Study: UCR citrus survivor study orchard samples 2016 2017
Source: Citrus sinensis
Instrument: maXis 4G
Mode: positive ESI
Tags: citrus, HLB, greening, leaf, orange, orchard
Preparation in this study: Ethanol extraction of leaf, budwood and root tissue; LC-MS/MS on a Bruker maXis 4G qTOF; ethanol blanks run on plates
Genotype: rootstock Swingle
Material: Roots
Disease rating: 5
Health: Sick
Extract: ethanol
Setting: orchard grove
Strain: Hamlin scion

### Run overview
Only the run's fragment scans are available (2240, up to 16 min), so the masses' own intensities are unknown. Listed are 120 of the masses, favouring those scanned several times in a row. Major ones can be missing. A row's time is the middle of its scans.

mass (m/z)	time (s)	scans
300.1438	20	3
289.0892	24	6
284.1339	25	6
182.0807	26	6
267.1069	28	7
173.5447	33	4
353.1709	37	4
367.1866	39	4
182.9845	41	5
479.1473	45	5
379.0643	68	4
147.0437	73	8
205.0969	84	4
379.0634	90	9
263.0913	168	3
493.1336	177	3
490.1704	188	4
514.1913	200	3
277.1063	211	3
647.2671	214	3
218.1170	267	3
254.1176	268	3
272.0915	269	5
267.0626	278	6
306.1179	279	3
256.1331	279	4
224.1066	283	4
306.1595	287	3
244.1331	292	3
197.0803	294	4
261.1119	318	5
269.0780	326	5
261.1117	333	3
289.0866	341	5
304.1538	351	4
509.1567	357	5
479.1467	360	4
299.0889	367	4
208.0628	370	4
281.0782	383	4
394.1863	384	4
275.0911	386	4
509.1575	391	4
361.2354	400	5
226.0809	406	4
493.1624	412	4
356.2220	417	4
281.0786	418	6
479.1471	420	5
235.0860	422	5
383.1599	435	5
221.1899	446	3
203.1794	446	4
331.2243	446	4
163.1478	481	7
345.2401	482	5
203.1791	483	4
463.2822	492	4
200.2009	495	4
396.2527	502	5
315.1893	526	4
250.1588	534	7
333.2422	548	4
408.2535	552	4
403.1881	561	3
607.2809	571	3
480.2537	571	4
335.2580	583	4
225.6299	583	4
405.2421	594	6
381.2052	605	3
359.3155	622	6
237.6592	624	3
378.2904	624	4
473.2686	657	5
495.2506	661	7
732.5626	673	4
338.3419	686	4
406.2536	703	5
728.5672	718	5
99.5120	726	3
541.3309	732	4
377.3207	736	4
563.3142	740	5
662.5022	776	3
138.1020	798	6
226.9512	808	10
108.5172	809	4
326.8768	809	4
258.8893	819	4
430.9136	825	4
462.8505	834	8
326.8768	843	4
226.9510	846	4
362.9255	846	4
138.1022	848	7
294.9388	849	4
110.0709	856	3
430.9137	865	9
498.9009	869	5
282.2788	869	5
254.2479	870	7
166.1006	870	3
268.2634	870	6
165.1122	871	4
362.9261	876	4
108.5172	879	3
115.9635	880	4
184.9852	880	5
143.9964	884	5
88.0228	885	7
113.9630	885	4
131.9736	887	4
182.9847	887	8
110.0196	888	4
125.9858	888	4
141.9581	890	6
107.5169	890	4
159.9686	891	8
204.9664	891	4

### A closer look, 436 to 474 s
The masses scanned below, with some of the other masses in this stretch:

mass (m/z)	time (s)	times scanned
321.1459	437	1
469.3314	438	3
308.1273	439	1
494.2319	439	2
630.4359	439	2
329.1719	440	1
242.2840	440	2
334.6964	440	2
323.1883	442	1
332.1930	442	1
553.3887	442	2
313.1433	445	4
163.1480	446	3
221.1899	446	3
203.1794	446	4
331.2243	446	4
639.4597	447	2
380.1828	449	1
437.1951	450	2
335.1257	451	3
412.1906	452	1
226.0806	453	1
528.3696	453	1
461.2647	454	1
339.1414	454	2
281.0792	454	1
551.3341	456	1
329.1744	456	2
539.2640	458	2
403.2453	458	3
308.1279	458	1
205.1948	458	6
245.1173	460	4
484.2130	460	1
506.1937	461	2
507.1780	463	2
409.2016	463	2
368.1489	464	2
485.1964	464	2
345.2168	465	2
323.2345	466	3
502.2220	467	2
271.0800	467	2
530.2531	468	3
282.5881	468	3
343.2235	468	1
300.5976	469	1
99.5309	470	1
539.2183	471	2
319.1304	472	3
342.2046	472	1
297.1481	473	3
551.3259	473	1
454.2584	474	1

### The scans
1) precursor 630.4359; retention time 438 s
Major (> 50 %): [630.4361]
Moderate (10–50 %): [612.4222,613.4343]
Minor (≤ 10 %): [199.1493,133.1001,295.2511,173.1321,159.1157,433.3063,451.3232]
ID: Tentative formulas, best first: C37H60NO7+ 0.85. Assuming C37H60NO7+: fragment formulas: 612.4222 C37H58NO6+, 451.3232 C30H43O3+, 199.1493 C15H19+, 173.1321 C13H17+, 159.1157 C12H15+, 133.1001 C10H13+. Precursor loses H2O to 612.4222.

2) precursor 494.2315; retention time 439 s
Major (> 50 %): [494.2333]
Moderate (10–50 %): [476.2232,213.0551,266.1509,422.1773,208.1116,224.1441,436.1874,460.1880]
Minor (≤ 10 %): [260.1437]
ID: Best ion formula, uncertain: C32H32NO4+.
Peak assignments:
- 208.1116 C15H14N+
- 213.0551 C13H9O3+
- 224.1441 C16H18N+
- 260.1437 C19H18N+
- 422.1773 C28H24NO3+ (loss of C4H8O)
- 436.1874 C29H26NO3+ (loss of C3H6O)
- 460.1880 C31H26NO3+
- 476.2232 C32H30NO3+ (loss of H2O)
- 494.2333 C32H32NO4+ precursor

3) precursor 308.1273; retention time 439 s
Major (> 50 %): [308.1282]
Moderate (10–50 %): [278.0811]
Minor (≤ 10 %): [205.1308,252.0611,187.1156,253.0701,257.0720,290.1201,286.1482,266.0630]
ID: Best ion formula, uncertain: C19H18NO3+.

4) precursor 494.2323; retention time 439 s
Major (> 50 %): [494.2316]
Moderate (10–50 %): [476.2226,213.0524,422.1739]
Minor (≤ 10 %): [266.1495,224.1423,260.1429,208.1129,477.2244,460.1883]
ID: Tentative formulas, best first: C24H36N3O6S+ 0.21. Precursor loses H2O to 476.2226.

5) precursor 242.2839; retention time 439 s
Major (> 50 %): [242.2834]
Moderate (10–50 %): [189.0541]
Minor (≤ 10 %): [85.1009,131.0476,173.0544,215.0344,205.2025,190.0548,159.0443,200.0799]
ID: Best ion formula, uncertain: C16H36N+.

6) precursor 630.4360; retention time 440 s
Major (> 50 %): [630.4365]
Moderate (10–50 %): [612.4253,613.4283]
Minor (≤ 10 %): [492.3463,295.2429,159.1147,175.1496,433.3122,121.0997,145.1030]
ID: Best ion formula, uncertain: C37H60NO7+. This ion alone may not settle the call.
Peak assignments:
- 121.0997 C9H13+
- 295.2429 C22H31+
- 433.3122 C23H45O7+ (loss of C14H15N)
- 612.4253 C37H58NO6+ (loss of H2O)
- 630.4365 C37H60NO7+ precursor

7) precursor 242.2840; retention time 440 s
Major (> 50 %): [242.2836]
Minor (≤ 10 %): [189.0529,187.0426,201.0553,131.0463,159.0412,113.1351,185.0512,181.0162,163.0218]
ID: Best ion formula, uncertain: C16H36N+.

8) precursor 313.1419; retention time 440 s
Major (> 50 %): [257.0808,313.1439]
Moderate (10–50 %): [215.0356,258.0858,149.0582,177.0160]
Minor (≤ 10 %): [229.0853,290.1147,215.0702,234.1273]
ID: Ion C19H21O4+, likely [M+H]+ of C19H20O4; structure open. A better scan would help confirm this.
Peak assignments:
- 149.0582 C9H9O2+ (loss of C10H12O2)
- 215.0702 C13H11O3+ (loss of C6H10O)
- 229.0853 C14H13O3+ (loss of C5H8O)
- 257.0808 C15H13O4+ (loss of C4H8)
- 313.1439 C19H21O4+ precursor

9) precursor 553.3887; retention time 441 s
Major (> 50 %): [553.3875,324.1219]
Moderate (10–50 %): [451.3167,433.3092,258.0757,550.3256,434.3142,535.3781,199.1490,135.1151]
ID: Best ion formula, uncertain: C35H53O5+.

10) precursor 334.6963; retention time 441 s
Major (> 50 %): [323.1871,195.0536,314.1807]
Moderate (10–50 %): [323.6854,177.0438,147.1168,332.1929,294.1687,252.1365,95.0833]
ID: Unassigned.

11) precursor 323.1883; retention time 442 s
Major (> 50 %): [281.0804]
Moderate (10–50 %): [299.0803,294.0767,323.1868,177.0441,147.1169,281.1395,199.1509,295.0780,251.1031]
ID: Precursor loses C3H6 to 281.1395. Fragments with one fitting formula: 147.1169 C11H15+.

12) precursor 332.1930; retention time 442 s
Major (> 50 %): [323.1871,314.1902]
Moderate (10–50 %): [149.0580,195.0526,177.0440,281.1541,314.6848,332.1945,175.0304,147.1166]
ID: Fragments with one fitting formula: 147.1166 C11H15+.

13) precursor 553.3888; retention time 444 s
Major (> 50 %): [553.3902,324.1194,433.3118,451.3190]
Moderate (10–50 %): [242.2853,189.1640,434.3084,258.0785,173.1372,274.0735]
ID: Best ion formula, uncertain: C35H53O5+. Much of the strong signal is not assigned to this ion.

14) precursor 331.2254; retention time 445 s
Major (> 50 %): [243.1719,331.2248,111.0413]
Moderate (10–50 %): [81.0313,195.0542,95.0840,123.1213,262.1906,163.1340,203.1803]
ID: Best ion formula, uncertain: C19H32NaO3+. Likely class: Prenol lipids. A better scan would help confirm this.
Peak assignments:
- 81.0313 C3H6NaO+
- 111.0413 C4H8NaO2+
- 163.1340 C8H19O3+ (loss of C11H13Na)
- 203.1803 C15H23+ (loss of C4H9NaO3)
- 331.2248 C19H32NaO3+ precursor
Candidates for C19H32O3 [M+Na]+, with the chance of each:
- CC1=CC2C(CC1OC(=O)C(C)C)C(C)CCC2C(C)(C)O 0.14
- not listed 0.86

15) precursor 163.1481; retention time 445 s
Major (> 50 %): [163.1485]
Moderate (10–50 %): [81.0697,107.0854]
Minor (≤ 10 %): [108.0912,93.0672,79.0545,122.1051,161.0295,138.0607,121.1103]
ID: The ion is C12H19+. A better scan would help confirm this.
Peak assignments:
- 79.0545 C6H7+ (loss of C6H12)
- 81.0697 C6H9+ (loss of C6H10)
- 107.0854 C8H11+ (loss of C4H8)
- 163.1485 C12H19+ precursor
Candidates for C12H20O [M+H-H2O]+, with the chance of each:
- 2-ethenyl-1,3,3-trimethylbicyclo[2.2.1]heptan-2-ol, C=CC1(O)C2(C)CCC(C2)C1(C)C 0.08
- 3,5-dimethyladamantan-1-ol, CC12CC3CC(C)(C1)CC(O)(C3)C2 0.04
- 1-cyclohex-2-en-1-ylcyclohexan-1-ol, OC1(C2C=CCCC2)CCCCC1 0.03
- not listed 0.85

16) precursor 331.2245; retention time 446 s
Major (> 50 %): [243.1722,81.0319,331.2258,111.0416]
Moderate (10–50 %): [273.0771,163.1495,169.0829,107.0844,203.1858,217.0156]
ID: Best ion formula, uncertain: C19H32NaO3+. Likely class: Prenol lipids.
Peak assignments:
- 81.0319 C3H6NaO+
- 111.0416 C4H8NaO2+
- 169.0829 C7H14NaO3+ (loss of C12H18)
- 331.2258 C19H32NaO3+ precursor
Candidates for C19H32O3 [M+Na]+, with the chance of each:
- CC1=CC2C(CC1OC(=O)C(C)C)C(C)CCC2C(C)(C)O 0.22
- not listed 0.78

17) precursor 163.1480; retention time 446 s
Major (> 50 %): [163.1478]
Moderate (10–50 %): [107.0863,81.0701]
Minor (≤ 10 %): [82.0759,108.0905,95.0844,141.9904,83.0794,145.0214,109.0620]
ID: The ion is C12H19+. A better scan would help confirm this.
Peak assignments:
- 81.0701 C6H9+ (loss of C6H10)
- 95.0844 C7H11+ (loss of C5H8)
- 107.0863 C8H11+ (loss of C4H8)
- 163.1478 C12H19+ precursor

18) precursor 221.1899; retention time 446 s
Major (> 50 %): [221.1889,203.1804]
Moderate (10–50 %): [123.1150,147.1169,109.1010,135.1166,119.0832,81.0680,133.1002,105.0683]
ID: Ion C15H25O+, likely [M+H]+ of C15H24O; structure open.
Peak assignments:
- 105.0683 C8H9+ (loss of C7H16O)
- 109.1010 C8H13+ (loss of C7H12O)
- 133.1002 C10H13+ (loss of C5H12O)
- 135.1166 C10H15+ (loss of C5H10O)
- 147.1169 C11H15+ (loss of C4H10O)
- 203.1804 C15H23+ (loss of H2O)
- 221.1889 C15H25O+ precursor
Candidates for C15H24O [M+H]+, with the chance of each:
- b-Caryophyllene oxide, C=C1CCC2OC2(C)CCC2C1CC2(C)C 0.16
- C=C1CCC2C(CC2(C)C)C(C)=CCC1O 0.03
- not listed 0.81

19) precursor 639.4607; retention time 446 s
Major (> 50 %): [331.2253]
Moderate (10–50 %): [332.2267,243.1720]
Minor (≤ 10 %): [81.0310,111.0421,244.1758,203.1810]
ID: Best ion formula, uncertain: C38H64NaO6+.
Peak assignments:
- 81.0310 C3H6NaO+
- 111.0421 C4H8NaO2+

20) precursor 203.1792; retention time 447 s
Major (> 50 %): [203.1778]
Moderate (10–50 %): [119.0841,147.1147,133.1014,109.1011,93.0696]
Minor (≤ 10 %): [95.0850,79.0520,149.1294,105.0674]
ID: Comes out with scan 18, and the two masses fit one molecule, C15H24O, as [M+H]+ there and [M+H-H2O]+ here. That would make the ion C15H23+.
Peak assignments:
- 93.0696 C7H9+ (loss of C8H14)
- 95.0850 C7H11+ (loss of C8H12)
- 109.1011 C8H13+ (loss of C7H10)
- 119.0841 C9H11+ (loss of C6H12)
- 133.1014 C10H13+ (loss of C5H10)
- 203.1778 C15H23+ precursor

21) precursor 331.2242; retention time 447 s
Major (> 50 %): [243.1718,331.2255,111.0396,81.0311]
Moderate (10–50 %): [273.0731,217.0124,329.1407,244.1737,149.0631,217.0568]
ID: Best ion formula, uncertain: C19H32NaO3+. A better scan would help confirm this.

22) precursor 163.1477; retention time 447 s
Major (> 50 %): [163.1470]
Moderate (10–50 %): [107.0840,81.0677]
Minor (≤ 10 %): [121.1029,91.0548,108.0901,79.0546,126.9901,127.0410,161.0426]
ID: Best ion formula, uncertain: C12H19+.

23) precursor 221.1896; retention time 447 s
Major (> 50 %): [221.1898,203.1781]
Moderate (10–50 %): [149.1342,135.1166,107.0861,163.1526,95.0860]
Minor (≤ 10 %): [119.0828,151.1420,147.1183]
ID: The ion is C15H25O+.

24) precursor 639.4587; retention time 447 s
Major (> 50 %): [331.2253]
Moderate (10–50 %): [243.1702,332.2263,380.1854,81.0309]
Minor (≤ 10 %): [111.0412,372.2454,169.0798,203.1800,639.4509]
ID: Best ion formula, uncertain: C38H64NaO6+.
Peak assignments:
- 81.0309 C3H6NaO+
- 111.0412 C4H8NaO2+
- 243.1702 C15H24NaO+
- 639.4509 C38H64NaO6+ precursor

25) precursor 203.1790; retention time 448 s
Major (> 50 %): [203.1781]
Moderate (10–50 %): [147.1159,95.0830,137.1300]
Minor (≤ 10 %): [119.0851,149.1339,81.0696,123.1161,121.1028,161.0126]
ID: Comes out with scan 18, and together they fit one molecule, C15H24O, as [M+H]+ there and [M+H-H2O]+ here. That would make the ion C15H23+.

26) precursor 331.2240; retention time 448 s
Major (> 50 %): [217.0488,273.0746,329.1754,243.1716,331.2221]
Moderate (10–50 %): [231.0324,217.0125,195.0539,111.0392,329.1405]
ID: Best ion formula, uncertain: C19H32NaO3+. A better scan would help confirm this. Much of the strong signal is not assigned to this ion.

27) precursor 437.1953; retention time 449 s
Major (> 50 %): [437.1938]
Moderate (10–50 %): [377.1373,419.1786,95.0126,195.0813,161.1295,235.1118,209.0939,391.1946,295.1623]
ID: Best ion formula, uncertain: C24H30NaO6+. This ion alone may not settle the call.
Peak assignments:
- 95.0126 C5H3O2+
- 195.0813 C14H11O+
- 235.1118 C17H15O+
- 377.1373 C21H22NaO5+ (loss of C3H8O)
- 419.1786 C24H28NaO5+ (loss of H2O)
- 437.1938 C24H30NaO6+ precursor

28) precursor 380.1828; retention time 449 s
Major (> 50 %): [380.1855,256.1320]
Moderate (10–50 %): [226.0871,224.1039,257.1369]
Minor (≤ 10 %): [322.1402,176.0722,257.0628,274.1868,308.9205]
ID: Best ion formula, uncertain: C21H27NNaO4+.
Peak assignments:
- 224.1039 C13H15NNaO+ (loss of C8H12O3)
- 226.0871 C14H12NO2+ (loss of C7H15NaO2)
- 322.1402 C18H21NNaO3+ (loss of C3H6O)
- 380.1855 C21H27NNaO4+ precursor

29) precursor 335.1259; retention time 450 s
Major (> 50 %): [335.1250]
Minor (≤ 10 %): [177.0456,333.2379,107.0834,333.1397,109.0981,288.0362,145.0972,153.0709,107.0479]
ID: The ion is C19H20NaO4+. This ion alone may not settle the call.

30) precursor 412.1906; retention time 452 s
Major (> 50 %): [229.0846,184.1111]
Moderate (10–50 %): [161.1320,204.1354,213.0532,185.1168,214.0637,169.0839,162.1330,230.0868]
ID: Fragments with one fitting formula: 161.1320 C12H17+.

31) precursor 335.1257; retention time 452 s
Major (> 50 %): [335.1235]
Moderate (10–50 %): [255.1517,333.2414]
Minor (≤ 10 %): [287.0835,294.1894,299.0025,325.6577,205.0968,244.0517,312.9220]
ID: Best ion formula, uncertain: C19H20NaO4+. This ion alone may not settle the call.

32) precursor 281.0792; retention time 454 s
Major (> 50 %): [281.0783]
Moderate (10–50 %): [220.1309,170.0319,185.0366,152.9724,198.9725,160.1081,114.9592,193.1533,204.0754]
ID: Best ion formula, uncertain: C15H14NaO4+. This ion alone may not settle the call.

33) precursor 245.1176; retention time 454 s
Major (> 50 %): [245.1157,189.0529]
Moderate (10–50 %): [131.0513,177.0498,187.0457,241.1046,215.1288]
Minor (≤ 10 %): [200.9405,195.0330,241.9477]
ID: Tentatively Osthole, COc1ccc2ccc(=O)oc2c1CC=C(C)C or a related isomer (C15H16O3, [M+H]+).

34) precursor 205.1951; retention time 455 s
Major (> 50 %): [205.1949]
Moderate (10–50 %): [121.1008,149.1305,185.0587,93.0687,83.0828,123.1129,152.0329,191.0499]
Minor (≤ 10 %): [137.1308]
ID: The ion is C15H25+.

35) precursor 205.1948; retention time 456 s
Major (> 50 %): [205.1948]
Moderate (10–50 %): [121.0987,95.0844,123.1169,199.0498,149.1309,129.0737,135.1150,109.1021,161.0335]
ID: The ion is C15H25+. Much of the strong signal is not assigned to this ion.

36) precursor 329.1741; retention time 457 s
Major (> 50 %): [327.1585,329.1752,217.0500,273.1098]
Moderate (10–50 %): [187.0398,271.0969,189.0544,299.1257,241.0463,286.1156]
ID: Ion C20H25O4+, likely [M+H]+ of C20H24O4; structure open.
Peak assignments:
- 187.0398 C11H7O3+ (loss of C9H18O)
- 189.0544 C11H9O3+ (loss of C9H16O)
- 217.0500 C12H9O4+ (loss of C8H16)
- 271.0969 C16H15O4+ (loss of C4H10)
- 273.1098 C16H17O4+ (loss of C4H8)
- 299.1257 C18H19O4+ (loss of C2H6)
- 329.1752 C20H25O4+ precursor

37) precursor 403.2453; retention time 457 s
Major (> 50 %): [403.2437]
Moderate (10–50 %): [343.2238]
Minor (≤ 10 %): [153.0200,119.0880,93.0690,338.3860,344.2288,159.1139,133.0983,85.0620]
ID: Best ion formula, uncertain: C22H36NaO5+.

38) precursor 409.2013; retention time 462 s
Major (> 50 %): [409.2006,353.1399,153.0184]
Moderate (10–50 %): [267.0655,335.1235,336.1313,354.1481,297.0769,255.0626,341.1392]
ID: Ion C25H29O5+, likely [M+H]+ of C25H28O5; structure open.
Peak assignments:
- 153.0184 C7H5O4+
- 255.0626 C15H11O4+ (loss of C10H18O)
- 267.0655 C16H11O4+ (loss of C9H18O)
- 297.0769 C17H13O5+ (loss of C8H16)
- 341.1392 C20H21O5+ (loss of C5H8)
- 353.1399 C21H21O5+ (loss of C4H8)
- 409.2006 C25H29O5+ precursor
Candidates for C25H28O5 [M+H]+, with the chance of each:
- Abyssinone V, CC(C)=CCc1cc(C2CC(=O)c3c(O)cc(O)cc3O2)cc(CC=C(C)C)c1O 0.36
- CC(C)=CCc1cc(C2CC(=O)c3c(O)cc(O)cc3O2)cc2c1OC(C)(C)CC2 0.05
- not listed 0.59

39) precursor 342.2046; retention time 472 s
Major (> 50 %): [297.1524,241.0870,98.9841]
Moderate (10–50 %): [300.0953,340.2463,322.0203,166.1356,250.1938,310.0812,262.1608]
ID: Best ion formula, uncertain: C21H28NO3+. A better scan would help confirm this. Much of the strong signal is not assigned to this ion.

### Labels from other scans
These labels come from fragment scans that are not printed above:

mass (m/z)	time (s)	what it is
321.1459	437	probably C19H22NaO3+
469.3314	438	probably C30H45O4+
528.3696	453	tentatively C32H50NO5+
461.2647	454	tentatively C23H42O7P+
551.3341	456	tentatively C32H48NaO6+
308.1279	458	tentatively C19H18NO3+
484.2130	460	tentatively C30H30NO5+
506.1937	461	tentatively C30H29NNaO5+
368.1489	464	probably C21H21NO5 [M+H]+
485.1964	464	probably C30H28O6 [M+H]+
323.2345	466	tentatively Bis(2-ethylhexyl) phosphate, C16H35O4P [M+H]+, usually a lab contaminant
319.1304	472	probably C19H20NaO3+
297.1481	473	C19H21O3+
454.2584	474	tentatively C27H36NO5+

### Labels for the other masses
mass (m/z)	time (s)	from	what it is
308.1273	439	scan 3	tentatively C19H18NO3+
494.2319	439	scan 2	tentatively C32H32NO4+
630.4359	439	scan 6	tentatively C37H60NO7+
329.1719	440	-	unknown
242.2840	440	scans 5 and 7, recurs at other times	tentatively C16H36N+ (perhaps background, or a peak's tail)
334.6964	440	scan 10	unknown
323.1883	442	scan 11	unknown
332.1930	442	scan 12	unknown
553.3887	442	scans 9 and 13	tentatively C35H53O5+
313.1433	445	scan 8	probably C19H20O4 [M+H]+
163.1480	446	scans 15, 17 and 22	probably C12H19+
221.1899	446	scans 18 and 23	probably C15H24O [M+H]+
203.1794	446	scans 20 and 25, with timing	probably [M+H-H2O]+ of the molecule that gives 221.1899 (C15H24O)
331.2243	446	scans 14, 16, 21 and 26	tentatively C19H32NaO3+
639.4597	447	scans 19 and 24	tentatively C38H64NaO6+
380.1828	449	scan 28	tentatively C21H27NNaO4+
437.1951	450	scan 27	tentatively C24H30NaO6+
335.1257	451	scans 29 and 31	probably C19H20NaO4+
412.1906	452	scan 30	unknown
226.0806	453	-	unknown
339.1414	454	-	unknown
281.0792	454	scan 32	tentatively C15H14NaO4+
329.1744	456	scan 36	probably C20H24O4 [M+H]+
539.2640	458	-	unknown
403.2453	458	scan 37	tentatively C22H36NaO5+
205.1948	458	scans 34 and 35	probably C15H25+
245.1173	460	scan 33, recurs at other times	tentatively Osthole or an isomer, C15H16O3 [M+H]+ (perhaps background, or a peak's tail)
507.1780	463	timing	probably [M+Na]+ of the molecule that gives 485.1964 (C30H28O6)
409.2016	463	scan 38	probably C25H28O5 [M+H]+
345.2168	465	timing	probably [M+Na]+ of the molecule that gives 323.2345 (tentatively Bis(2-ethylhexyl) phosphate), usually a lab contaminant
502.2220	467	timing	probably [M+NH4]+ of the molecule that gives 485.1964 (C30H28O6)
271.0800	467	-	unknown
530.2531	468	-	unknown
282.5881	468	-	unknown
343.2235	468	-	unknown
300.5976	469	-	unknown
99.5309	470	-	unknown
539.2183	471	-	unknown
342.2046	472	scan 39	tentatively C21H28NO3+ (the spectrum may be mixed)
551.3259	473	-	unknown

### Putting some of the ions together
- At 446 s, 2 masses probably come from one molecule, C15H24O: 221.1899 [M+H]+ and 203.1794 [M+H-H2O]+.
- At 464 s, 3 masses probably come from one molecule, C30H28O6: 485.1964 [M+H]+, 507.1780 [M+Na]+ and 502.2220 [M+NH4]+.
- At 466 s, 2 masses probably come from one molecule, tentatively Bis(2-ethylhexyl) phosphate (C16H35O4P), usually a lab contaminant: 323.2345 [M+H]+ and 345.2168 [M+Na]+.